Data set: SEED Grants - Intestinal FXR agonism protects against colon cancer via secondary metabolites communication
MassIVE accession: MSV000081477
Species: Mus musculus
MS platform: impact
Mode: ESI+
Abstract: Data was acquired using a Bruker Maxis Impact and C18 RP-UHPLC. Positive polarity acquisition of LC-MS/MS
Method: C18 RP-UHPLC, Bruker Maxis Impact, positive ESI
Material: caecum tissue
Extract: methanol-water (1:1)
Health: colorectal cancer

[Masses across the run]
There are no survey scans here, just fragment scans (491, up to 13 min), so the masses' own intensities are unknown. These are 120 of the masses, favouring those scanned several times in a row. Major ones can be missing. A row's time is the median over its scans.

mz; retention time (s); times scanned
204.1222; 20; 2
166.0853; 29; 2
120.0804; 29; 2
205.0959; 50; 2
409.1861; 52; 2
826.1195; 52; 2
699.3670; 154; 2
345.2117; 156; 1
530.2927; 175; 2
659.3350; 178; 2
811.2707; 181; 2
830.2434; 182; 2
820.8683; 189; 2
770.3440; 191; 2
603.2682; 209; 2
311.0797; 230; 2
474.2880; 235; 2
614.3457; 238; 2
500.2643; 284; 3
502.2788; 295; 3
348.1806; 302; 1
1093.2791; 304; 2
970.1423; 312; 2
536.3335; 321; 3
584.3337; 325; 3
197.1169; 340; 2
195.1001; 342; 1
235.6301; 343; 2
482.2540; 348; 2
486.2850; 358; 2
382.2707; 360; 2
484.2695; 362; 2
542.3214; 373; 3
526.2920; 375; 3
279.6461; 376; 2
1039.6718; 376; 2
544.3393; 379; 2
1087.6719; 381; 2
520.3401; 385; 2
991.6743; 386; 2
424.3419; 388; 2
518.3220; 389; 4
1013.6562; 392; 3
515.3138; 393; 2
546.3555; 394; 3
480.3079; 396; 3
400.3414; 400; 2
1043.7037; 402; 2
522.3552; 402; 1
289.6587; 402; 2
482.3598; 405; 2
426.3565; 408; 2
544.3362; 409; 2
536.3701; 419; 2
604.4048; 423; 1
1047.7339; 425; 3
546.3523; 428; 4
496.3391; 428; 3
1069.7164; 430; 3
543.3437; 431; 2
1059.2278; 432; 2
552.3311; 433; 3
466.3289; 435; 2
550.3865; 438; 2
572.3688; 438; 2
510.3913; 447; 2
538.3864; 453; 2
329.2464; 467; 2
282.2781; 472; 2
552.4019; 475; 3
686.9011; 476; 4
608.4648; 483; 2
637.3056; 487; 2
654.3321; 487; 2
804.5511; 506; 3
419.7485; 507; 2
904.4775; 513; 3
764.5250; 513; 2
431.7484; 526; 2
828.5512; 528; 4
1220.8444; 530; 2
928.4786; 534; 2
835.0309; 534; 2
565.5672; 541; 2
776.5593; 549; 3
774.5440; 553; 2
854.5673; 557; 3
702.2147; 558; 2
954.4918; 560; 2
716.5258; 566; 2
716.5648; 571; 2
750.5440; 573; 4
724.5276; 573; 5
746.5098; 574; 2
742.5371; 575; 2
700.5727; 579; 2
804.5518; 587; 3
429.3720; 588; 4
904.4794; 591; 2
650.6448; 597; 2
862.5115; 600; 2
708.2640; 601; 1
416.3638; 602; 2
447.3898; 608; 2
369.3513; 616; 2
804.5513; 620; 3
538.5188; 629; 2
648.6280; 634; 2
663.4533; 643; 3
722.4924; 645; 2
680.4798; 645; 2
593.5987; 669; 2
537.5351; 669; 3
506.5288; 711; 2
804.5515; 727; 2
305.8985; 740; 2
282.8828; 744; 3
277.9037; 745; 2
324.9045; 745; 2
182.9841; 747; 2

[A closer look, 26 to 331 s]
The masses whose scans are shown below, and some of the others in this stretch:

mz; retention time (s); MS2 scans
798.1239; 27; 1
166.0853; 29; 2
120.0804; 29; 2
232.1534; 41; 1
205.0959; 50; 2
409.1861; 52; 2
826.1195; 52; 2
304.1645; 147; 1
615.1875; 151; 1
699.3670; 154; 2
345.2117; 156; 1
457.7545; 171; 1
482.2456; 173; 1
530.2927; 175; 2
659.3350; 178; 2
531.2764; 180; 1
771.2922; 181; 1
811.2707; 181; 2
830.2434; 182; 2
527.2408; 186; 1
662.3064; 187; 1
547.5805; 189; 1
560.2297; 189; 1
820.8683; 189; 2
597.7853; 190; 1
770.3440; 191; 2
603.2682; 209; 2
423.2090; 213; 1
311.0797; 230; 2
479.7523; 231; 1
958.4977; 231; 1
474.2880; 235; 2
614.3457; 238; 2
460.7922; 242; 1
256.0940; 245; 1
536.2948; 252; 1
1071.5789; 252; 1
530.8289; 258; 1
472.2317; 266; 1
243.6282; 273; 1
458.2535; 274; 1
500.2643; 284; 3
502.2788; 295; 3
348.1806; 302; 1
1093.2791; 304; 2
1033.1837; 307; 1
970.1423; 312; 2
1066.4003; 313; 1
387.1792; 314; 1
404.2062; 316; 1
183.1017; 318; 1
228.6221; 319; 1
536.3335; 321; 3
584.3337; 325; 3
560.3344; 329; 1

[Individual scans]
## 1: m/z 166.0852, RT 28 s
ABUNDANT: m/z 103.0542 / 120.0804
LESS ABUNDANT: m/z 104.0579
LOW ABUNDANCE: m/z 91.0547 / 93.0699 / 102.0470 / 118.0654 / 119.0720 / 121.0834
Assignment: Phenylalanine, NC(Cc1ccccc1)C(=O)O; C9H11NO2, [M+H]+. No standard was run. Confidence 0.93.
Peak formulas, by exact mass:
  120.0804: C8H10N+ phenylalanine immonium
  103.0542: C8H7+
  93.0699: C7H9+
  91.0547: C7H7+ benzyl/tropylium
Structure candidates for C9H11NO2 [M+H]+, most likely first:
  Phenylalanine, NC(Cc1ccccc1)C(=O)O, p=93%
  something else, p=7%

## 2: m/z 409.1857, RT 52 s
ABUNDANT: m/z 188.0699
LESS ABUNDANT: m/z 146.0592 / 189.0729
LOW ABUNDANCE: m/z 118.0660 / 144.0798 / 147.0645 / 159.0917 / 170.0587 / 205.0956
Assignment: Ion formula C22H25N4O4+; adduct and structure open. Confidence 0.99.
Peak formulas, by exact mass:
  188.0699: C11H10NO2+
  159.0917: C10H11N2+
  146.0592: C9H8NO+
  144.0798: C10H10N+

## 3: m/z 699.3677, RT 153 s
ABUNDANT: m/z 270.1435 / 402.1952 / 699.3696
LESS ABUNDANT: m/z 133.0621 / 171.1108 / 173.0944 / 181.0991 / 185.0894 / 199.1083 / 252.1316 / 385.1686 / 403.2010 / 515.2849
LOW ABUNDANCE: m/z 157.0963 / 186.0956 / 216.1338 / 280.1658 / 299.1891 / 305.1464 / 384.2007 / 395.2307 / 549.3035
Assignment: C30H51N8O11+; most likely C30H50N8O11 as [M+H]+. No structure assigned. Confidence 0.90.
Peak formulas, by exact mass:
  699.3696: precursor
  549.3035: C26H41N6O7+
  305.1464: C12H17N8O2+
  280.1658: C14H22N3O3+
  270.1435: C12H20N3O4+
  216.1338: C9H18N3O3+
  173.0944: C10H11N3+•
  157.0963: C7H13N2O2+

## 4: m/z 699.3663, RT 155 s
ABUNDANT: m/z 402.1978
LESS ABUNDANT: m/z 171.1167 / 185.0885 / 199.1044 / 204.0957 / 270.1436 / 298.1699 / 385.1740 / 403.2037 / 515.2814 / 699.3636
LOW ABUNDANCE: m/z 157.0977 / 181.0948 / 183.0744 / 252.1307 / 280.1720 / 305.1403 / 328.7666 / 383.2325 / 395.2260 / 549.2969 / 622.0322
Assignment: C30H51N8O11+; most likely C30H50N8O11 as [M+H]+. No structure assigned. Confidence 0.89. Likely class: Polypeptides.
Peak formulas, by exact mass:
  699.3636: precursor
  549.2969: C21H41N8O9+
  385.1740: C21H25N2O5+
  383.2325: C23H31N2O3+
  280.1720: C8H22N7O4+
  270.1436: C12H20N3O4+
  171.1167: C13H15+
  157.0977: C7H13N2O2+

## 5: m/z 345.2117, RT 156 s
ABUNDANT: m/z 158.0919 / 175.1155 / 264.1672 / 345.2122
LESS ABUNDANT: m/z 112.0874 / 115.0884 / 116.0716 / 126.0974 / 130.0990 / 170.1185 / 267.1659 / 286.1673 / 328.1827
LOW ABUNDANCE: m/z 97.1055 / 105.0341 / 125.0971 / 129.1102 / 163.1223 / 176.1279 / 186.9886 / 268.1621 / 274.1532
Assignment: Fragments with one fitting formula: 163.1223 C10H15N2+, 158.0919 C6H12N3O2+.

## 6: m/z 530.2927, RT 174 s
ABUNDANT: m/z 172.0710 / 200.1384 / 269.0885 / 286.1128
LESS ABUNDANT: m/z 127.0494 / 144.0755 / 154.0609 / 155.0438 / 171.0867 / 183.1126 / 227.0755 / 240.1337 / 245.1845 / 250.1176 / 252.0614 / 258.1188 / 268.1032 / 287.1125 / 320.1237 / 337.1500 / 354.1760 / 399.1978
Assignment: C22H40N7O8+; most likely C22H39N7O8 as [M+H]+. No structure assigned. Confidence 0.95. Likely class: Polypeptides.
Peak formulas, by exact mass:
  399.1978: C16H27N6O6+
  354.1760: C15H24N5O5+
  337.1500: C15H21N4O5+
  320.1237: C17H20O6+•
  286.1128: C10H16N5O5+
  250.1176: C12H16N3O3+
  245.1845: C12H25N2O3+
  240.1337: C11H18N3O3+
  227.0755: C7H15O8+
  200.1384: C9H18N3O2+
  183.1126: C9H15N2O2+
  172.0710: C6H10N3O3+
  171.0867: C6H11N4O2+
  154.0609: C6H8N3O2+
  127.0494: C5H7N2O2+

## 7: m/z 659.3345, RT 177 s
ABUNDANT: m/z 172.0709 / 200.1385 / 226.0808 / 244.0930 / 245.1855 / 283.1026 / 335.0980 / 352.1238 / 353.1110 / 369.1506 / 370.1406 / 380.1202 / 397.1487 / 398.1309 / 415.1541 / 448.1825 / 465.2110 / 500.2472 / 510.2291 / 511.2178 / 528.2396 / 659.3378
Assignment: Fragments with one fitting formula: 172.0709 C6H10N3O3+.

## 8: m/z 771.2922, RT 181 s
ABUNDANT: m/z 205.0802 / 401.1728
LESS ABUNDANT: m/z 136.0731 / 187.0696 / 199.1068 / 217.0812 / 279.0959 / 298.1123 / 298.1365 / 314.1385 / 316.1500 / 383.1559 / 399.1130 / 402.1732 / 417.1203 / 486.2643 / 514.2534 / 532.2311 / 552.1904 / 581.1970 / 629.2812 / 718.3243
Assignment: No annotation.

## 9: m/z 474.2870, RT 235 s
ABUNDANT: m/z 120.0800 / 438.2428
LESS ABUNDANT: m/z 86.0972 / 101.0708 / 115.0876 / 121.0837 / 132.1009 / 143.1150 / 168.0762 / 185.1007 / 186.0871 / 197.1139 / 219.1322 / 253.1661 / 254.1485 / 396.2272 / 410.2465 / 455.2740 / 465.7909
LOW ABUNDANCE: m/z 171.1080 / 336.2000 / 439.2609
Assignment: Fragments with one fitting formula: 168.0762 C7H10N3O2+, 120.0800 C8H10N+, 101.0708 C4H9N2O+. Commonly read as 120.0800 (phenylalanine immonium), though other structures fit.

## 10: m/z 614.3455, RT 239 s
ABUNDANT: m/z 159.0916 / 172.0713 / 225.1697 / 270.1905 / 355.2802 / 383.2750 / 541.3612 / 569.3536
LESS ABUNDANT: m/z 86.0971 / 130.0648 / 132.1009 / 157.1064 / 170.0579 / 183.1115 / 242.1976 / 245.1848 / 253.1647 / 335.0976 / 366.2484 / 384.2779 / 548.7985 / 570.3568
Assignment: Fragments with one fitting formula: 159.0916 C10H11N2+, 130.0648 C9H8N+. Commonly read as 159.0916 (tryptophan immonium), 130.0648 (indole methylene), though other structures fit.

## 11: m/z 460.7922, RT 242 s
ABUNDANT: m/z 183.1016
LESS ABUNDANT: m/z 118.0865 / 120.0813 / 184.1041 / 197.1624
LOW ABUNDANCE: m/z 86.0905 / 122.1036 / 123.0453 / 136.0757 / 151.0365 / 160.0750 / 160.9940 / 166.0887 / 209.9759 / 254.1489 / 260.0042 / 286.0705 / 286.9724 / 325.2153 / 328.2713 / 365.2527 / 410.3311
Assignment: Fragments with one fitting formula: 136.0757 C8H10NO+, 118.0865 C5H12NO2+.

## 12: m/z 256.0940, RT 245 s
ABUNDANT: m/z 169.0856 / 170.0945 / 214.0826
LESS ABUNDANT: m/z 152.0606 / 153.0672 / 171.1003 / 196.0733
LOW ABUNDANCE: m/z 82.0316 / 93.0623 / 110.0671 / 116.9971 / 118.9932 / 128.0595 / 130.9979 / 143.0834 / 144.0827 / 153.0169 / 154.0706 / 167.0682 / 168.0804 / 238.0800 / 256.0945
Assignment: Mass differences fit C2H2O to 214.0826, C2H4O2 to 196.0733, C3H2O3 to 170.0945.

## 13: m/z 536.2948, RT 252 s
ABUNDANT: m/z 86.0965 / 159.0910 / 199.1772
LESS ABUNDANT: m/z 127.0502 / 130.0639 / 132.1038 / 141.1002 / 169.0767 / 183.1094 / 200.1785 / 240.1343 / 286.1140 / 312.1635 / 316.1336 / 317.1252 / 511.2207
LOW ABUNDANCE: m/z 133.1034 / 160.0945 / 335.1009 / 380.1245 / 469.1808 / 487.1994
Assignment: Fragments with one fitting formula: 159.0910 C10H11N2+, 127.0502 C5H7N2O2+, 86.0965 C5H12N+. Commonly read as 159.0910 (tryptophan immonium), 86.0965 (leucine or isoleucine immonium), though other structures fit.

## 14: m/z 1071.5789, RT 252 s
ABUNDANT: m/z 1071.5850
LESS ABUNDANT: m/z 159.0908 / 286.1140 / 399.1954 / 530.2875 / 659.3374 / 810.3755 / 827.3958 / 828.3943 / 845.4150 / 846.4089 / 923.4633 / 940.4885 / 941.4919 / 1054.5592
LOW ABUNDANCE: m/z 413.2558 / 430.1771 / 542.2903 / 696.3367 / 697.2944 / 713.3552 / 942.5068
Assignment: Best ion formula, uncertain: C50H79N12O14+. Confidence 0.64.
Peak formulas, by exact mass:
  1071.5850: precursor
  1054.5592: C50H76N11O14+
  941.4919: C46H69N8O13+
  159.0908: C10H11N2+

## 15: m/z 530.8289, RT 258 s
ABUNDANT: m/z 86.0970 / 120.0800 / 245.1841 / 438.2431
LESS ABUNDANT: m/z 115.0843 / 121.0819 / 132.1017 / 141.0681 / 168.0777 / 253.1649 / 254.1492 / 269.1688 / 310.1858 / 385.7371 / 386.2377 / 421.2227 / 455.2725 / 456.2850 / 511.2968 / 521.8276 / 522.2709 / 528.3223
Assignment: Fragments with one fitting formula: 132.1017 C6H14NO2+, 120.0800 C8H10N+. Commonly read as 120.0800 (phenylalanine immonium), though other structures fit.

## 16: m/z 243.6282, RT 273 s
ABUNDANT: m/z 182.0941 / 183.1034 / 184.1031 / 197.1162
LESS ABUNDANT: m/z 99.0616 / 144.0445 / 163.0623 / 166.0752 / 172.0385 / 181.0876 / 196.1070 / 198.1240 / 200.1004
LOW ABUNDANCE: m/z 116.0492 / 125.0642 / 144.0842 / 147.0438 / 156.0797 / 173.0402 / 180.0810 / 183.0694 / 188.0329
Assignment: Unassigned.

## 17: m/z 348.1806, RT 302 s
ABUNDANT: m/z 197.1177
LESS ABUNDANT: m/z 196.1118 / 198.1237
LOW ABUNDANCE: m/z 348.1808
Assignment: Ranked ion formulas (unconfirmed): C19H26NO5+ 0.72. Assuming C19H26NO5+: fragment formulas: 197.1177 C11H17O3+, 196.1118 C14H14N+.

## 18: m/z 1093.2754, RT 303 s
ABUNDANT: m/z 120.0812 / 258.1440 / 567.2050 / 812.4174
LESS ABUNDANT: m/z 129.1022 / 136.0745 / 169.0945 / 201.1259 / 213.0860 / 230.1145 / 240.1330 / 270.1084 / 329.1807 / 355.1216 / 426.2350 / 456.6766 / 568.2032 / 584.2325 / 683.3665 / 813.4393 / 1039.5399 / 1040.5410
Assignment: Fragments with one fitting formula: 129.1022 C6H13N2O+, 120.0812 C8H10N+. Commonly read as 120.0812 (phenylalanine immonium), though other structures fit.

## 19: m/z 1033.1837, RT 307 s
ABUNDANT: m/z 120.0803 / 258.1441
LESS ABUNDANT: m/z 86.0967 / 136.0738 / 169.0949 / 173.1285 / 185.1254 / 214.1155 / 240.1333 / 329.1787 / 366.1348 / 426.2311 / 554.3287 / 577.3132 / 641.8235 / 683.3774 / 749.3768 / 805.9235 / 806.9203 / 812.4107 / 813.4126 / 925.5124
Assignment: Fragments with one fitting formula: 120.0803 C8H10N+, 86.0967 C5H12N+. Commonly read as 120.0803 (phenylalanine immonium), though other structures fit.

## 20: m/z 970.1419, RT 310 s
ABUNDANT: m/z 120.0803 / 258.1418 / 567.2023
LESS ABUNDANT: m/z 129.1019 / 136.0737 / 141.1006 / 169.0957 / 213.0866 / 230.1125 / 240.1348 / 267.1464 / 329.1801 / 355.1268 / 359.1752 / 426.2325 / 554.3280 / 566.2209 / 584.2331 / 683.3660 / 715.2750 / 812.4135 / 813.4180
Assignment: Fragments with one fitting formula: 129.1019 C6H13N2O+, 120.0803 C8H10N+. Commonly read as 120.0803 (phenylalanine immonium), though other structures fit.

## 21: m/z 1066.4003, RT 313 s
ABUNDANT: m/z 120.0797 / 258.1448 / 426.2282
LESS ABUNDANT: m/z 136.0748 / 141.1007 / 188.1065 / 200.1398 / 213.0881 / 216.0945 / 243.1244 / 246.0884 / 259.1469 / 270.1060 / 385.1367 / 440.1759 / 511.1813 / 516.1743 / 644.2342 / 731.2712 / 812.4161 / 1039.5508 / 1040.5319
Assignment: Fragments with one fitting formula: 120.0797 C8H10N+. Commonly read as 120.0797 (phenylalanine immonium), though other structures fit.

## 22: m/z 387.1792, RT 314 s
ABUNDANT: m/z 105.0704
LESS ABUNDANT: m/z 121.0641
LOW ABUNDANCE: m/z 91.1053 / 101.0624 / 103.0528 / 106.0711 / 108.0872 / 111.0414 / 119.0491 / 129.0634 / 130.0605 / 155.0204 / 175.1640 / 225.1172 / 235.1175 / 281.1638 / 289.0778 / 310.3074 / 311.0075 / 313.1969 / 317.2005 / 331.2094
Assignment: C22H27O6+; most likely C22H26O6 as [M+H]+. No structure assigned. This scan alone may not settle the call. Confidence 0.74.
Peak formulas, by exact mass:
  121.0641: C8H9O+
  119.0491: C8H7O+
  105.0704: C8H9+
Structure candidates for C22H26O6 [M+H]+, most likely first:
  Cc1ccc(C2OC3COC(c4ccc(C)cc4)OC3C(C(O)CO)O2)cc1, p=33%
  something else, p=67%

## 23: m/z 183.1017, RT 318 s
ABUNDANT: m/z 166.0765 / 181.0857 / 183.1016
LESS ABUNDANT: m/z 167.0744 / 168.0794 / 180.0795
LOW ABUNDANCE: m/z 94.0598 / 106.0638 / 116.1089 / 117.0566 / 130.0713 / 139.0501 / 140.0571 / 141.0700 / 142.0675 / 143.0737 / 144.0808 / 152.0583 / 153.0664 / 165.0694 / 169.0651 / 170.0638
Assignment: Best ion formula, uncertain: C10H15O3+. May be an in-source fragment.

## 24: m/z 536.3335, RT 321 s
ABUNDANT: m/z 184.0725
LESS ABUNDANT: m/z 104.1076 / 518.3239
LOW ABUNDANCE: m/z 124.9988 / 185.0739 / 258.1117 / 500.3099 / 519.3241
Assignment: C26H51NO8P+; most likely C26H50NO8P as [M+H]+. No structure assigned. Confidence 0.79.
Peak formulas, by exact mass:
  518.3239: C26H49NO7P+
  184.0725: C5H15NO4P+
  104.1076: C5H14NO+

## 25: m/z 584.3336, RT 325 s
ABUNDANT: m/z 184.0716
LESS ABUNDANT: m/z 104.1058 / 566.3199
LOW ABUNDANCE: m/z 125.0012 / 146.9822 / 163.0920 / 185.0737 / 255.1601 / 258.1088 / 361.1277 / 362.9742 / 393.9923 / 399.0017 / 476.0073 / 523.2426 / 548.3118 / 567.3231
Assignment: A weak lead: PC 22:5, C30H50NO8P, [M+H]+. This scan alone may not settle the call. Confidence 0.54.
Peak formulas, by exact mass:
  566.3199: C30H49NO7P+
  258.1088: C8H21NO6P+
  104.1058: C5H14NO+

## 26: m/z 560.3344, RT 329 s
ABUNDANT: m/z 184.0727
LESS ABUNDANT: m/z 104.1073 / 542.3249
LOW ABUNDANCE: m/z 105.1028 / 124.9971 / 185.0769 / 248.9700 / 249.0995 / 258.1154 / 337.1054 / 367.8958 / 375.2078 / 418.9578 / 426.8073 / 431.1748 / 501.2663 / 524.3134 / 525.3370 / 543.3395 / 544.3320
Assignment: C28H51NO8P+; most likely C28H50NO8P as [M+H]+. No structure assigned. Confidence 0.94.
Peak formulas, by exact mass:
  542.3249: C28H49NO7P+
  524.3134: C28H47NO6P+
  184.0727: C5H15NO4P+
  104.1073: C5H14NO+

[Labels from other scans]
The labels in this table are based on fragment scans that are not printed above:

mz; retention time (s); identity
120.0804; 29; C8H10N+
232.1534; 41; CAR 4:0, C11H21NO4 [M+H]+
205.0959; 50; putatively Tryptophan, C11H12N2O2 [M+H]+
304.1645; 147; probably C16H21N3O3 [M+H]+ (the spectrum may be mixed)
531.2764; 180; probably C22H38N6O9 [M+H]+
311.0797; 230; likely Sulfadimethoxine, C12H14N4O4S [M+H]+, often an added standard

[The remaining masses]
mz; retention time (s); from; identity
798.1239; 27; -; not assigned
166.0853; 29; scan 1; Phenylalanine, C9H11NO2 [M+H]+
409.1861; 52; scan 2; C22H25N4O4+
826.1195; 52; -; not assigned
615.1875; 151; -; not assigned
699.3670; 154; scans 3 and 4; probably C30H50N8O11 [M+H]+
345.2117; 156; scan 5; not assigned
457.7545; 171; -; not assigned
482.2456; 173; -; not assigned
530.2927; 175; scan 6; probably C22H39N7O8 [M+H]+
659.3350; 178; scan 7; not assigned
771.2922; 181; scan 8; not assigned
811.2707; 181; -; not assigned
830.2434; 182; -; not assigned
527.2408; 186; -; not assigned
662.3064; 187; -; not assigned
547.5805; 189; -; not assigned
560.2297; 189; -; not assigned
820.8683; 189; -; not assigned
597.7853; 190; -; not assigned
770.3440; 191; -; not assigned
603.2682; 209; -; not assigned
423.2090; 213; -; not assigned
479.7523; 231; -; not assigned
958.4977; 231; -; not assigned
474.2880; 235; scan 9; not assigned
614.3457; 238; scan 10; not assigned
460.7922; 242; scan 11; not assigned
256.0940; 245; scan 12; not assigned
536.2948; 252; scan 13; not assigned
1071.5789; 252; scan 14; tentatively C50H79N12O14+
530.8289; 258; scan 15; not assigned
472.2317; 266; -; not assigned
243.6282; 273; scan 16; not assigned
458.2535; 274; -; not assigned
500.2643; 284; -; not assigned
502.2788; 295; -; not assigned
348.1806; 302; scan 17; not assigned
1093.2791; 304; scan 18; not assigned
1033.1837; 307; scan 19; not assigned
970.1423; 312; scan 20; not assigned
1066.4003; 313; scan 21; not assigned
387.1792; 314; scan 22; probably C22H26O6 [M+H]+
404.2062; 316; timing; probably [M+NH4]+ of the molecule that gives 387.1792 (C22H26O6)
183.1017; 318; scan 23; tentatively C10H15O3+
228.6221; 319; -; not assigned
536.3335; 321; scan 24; probably C26H50NO8P [M+H]+
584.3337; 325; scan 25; tentatively PC 22:5, C30H50NO8P [M+H]+
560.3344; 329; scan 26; probably C28H50NO8P [M+H]+

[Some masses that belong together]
- At 314 s, 2 masses probably come from one molecule, C22H26O6: 387.1792 [M+H]+ and 404.2062 [M+NH4]+.